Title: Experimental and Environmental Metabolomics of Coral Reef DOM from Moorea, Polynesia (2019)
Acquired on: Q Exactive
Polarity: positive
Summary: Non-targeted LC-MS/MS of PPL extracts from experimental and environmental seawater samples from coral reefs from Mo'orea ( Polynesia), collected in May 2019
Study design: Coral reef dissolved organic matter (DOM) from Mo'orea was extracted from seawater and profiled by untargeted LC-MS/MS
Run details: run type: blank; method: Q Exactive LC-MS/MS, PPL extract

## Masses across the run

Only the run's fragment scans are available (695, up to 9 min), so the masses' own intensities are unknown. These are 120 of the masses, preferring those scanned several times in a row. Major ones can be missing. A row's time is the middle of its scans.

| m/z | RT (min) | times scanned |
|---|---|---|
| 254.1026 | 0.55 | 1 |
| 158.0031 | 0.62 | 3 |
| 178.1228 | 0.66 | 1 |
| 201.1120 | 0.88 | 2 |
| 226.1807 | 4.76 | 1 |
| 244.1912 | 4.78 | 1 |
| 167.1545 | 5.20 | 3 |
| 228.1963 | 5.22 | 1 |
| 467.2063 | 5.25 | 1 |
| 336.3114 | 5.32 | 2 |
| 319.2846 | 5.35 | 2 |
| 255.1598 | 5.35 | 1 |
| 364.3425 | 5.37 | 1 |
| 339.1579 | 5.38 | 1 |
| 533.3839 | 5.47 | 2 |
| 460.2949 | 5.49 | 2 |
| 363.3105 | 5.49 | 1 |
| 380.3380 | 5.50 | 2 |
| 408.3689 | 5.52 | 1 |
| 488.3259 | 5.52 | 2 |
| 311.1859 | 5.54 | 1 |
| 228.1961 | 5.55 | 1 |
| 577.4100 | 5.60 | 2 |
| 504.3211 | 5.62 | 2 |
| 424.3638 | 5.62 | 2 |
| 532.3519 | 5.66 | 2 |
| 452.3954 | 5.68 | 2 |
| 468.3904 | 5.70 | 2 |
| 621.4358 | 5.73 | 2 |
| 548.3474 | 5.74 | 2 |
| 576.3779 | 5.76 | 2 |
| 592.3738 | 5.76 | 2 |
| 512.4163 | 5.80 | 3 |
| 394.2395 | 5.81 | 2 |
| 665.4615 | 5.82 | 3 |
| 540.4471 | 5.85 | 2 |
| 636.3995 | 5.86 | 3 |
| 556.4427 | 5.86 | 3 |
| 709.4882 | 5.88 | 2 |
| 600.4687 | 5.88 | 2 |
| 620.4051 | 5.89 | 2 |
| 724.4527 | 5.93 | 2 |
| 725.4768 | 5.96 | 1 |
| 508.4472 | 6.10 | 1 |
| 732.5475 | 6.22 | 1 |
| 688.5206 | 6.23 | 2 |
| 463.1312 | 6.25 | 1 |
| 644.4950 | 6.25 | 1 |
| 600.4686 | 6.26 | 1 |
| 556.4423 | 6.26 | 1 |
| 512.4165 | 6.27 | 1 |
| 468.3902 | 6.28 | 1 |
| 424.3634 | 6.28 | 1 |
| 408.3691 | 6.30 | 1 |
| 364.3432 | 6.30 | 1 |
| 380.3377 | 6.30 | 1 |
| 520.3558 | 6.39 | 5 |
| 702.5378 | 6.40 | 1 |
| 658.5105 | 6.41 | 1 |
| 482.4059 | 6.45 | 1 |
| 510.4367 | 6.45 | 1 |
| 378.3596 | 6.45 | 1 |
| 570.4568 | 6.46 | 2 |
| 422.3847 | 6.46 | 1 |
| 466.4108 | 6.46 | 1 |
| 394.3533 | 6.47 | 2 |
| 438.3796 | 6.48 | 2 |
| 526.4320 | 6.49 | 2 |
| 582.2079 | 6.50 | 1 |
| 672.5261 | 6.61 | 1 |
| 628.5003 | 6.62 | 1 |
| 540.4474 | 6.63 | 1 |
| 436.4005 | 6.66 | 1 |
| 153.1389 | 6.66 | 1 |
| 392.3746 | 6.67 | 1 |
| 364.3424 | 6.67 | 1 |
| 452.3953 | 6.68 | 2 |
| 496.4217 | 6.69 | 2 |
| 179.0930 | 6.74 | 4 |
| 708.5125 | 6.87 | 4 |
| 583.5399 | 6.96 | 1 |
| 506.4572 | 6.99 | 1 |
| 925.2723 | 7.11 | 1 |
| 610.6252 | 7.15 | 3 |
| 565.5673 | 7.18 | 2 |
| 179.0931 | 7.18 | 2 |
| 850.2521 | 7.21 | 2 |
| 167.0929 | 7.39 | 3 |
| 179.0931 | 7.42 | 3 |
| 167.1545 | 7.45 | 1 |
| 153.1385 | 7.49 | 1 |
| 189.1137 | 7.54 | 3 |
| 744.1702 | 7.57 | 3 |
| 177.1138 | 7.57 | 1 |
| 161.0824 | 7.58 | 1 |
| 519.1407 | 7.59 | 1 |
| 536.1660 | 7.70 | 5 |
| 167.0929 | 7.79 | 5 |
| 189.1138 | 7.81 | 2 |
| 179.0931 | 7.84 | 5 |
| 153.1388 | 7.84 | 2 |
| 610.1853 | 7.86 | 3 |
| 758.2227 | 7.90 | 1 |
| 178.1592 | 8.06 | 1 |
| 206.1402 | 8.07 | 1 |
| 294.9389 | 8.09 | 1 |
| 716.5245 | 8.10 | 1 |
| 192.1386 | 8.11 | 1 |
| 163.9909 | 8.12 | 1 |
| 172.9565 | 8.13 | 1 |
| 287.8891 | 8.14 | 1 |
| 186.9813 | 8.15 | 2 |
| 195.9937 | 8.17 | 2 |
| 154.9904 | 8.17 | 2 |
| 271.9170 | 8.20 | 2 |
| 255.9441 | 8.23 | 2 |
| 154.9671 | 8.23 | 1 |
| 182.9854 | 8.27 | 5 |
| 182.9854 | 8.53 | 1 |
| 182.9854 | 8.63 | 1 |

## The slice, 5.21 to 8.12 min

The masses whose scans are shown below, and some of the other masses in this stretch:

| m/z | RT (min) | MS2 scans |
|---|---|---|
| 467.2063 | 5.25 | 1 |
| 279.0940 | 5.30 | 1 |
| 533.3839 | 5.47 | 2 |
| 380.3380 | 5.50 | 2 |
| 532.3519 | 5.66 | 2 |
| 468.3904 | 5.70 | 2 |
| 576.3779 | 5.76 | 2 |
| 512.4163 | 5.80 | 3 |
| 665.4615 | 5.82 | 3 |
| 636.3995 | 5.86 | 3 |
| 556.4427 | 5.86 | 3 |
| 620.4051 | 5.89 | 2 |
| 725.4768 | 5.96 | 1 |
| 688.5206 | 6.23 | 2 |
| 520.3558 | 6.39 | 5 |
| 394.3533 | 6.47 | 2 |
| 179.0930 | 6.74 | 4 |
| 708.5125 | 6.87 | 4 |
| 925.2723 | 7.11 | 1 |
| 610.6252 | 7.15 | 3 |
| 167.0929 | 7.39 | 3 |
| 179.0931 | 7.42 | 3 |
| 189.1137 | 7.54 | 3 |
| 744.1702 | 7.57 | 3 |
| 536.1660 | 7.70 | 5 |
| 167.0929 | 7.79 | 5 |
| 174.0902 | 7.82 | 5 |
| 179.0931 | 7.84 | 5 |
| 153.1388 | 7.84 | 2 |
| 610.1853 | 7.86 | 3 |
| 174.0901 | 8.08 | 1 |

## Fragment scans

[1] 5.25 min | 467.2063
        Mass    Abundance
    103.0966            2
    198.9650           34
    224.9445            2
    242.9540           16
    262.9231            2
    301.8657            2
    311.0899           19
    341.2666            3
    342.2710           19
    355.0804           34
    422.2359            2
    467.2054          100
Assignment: Candidate ion formulas, none certain: C20H36O10P+, score 0.19.

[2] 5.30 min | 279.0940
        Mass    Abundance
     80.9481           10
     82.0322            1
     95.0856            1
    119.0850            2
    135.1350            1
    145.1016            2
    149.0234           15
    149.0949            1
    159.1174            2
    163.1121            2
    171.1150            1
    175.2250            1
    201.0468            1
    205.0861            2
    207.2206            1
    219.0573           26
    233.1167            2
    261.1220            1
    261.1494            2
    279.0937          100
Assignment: Ion formula C18H16OP+; adduct and structure open.

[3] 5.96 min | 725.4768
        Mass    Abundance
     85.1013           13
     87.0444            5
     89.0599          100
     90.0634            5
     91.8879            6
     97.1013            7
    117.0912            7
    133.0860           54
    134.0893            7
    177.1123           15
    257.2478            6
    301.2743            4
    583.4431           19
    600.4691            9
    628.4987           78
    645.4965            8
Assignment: By mass alone: 117.0912 C6H13O2+, 97.1013 C7H13+, 89.0599 C4H9O2+, 85.1013 C6H13+.

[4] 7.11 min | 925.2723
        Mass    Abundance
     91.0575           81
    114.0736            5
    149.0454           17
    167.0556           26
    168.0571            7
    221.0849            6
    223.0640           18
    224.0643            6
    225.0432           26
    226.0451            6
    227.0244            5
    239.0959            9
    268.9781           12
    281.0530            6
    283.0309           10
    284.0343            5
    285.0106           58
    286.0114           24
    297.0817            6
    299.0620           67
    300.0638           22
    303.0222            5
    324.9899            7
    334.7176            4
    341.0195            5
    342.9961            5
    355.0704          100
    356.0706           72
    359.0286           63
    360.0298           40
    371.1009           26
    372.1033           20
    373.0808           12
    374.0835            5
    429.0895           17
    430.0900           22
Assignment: Reads as siloxane background ion. Estimated probability 0.95.

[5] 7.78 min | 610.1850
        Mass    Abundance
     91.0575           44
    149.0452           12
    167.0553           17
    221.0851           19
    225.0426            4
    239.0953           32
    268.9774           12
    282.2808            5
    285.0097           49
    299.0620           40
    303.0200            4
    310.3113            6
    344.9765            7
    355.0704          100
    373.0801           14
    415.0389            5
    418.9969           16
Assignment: Reads as siloxane background ion. Estimated probability 0.95.

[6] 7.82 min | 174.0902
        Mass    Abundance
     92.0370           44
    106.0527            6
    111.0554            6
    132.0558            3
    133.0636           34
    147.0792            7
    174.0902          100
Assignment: Mass differences fit HCN to 147.0792.

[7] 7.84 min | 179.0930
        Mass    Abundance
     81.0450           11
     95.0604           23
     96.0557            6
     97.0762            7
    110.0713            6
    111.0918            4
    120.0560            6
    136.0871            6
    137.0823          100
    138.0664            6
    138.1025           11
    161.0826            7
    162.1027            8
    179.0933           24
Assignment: C8H11N4O+; most likely C8H10N4O as [M+H]+. No structure assigned. Estimated probability 0.82.
Peak assignments:
  m/z 179.0933 precursor
  m/z 161.0826 C8H9N4+ (H2O lost)
  m/z 138.0664 C6H8N3O+ (C2H3N lost)
  m/z 137.0823 C6H9N4+ (C2H2O lost)
  m/z 136.0871 C7H10N3+ (HNCO lost)
  m/z 120.0560 C6H6N3+ (C2H5NO lost)
  m/z 111.0918 C6H11N2+ (C2N2O lost)
  m/z 110.0713 C5H8N3+ (C3H3NO lost)
  m/z 97.0762 C5H9N2+ (C3H2N2O lost)
  m/z 96.0557 C4H6N3+ (C4H5NO lost)
  m/z 95.0604 C5H7N2+ (C3H4N2O lost)
  m/z 81.0450 C4H5N2+ (C4H6N2O lost)

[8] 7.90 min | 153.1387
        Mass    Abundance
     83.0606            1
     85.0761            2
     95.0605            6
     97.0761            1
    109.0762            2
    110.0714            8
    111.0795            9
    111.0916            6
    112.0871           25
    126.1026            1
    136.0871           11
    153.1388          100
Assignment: Tentative composition C9H17N2+. This spectrum alone may not be enough to confirm it.

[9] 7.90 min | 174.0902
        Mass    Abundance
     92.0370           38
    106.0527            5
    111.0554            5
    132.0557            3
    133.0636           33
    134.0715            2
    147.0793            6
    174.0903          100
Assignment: Mass differences fit HCN to 147.0793. By mass alone: 132.0557 C7H6N3+.

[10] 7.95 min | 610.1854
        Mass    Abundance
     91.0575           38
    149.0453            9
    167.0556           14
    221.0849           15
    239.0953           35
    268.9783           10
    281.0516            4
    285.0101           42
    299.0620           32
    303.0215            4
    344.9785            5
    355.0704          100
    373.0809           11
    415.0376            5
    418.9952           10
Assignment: Reads as siloxane background ion. Estimated probability 0.95.

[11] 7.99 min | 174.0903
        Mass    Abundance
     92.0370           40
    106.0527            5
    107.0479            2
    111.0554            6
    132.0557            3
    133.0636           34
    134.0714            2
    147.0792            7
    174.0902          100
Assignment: Mass differences fit HCN to 147.0792. By mass alone: 134.0714 C7H8N3+, 132.0557 C7H6N3+.

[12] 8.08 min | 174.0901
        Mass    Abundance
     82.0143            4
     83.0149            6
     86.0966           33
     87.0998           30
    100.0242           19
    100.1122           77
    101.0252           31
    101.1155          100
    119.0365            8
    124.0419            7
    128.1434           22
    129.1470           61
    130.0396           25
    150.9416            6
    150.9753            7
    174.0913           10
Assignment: By mass alone: 130.0396 C7H4N3+, 100.1122 C6H14N+, 86.0966 C5H12N+.

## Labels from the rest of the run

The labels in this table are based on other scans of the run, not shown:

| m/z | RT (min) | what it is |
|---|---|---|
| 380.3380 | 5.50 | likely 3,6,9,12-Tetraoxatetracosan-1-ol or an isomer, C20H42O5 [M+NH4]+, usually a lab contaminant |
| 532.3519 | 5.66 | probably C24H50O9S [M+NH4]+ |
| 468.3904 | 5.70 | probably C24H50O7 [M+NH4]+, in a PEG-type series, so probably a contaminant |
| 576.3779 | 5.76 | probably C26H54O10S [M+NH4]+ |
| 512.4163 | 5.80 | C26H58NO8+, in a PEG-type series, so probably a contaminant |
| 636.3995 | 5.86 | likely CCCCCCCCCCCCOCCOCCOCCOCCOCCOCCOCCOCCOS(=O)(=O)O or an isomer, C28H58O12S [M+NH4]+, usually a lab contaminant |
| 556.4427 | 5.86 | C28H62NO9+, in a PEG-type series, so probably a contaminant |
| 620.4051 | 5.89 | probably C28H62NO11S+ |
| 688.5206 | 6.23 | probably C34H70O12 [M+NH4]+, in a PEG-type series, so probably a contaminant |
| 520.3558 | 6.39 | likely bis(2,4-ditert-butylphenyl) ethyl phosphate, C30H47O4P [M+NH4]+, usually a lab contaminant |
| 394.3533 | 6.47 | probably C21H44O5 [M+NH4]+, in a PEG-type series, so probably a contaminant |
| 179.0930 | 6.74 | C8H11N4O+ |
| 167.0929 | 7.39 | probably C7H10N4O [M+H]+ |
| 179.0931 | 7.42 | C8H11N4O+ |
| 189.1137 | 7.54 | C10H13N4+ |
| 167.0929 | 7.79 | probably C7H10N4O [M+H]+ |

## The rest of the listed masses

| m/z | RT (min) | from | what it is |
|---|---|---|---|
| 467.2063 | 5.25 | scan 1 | unknown |
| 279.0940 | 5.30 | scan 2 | probably C18H16OP+ |
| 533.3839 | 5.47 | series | probably a PEG-type polymer or detergent, one of a series with steps of C2H4O |
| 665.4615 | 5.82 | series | probably a PEG-type polymer or detergent, one of a series with steps of C2H4O |
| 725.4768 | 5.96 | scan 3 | unknown |
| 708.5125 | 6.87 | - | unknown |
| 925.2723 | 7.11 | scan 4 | probably a siloxane background ion |
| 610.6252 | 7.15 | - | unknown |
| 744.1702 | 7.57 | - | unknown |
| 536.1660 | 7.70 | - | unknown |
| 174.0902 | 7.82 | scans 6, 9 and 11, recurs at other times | unknown (perhaps background, or a peak's tail) |
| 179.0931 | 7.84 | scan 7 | probably C8H10N4O [M+H]+ |
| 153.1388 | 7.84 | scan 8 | tentatively C9H17N2+ |
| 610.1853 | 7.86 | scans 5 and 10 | probably a siloxane background ion |
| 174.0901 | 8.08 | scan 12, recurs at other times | unknown (perhaps background, or a peak's tail) |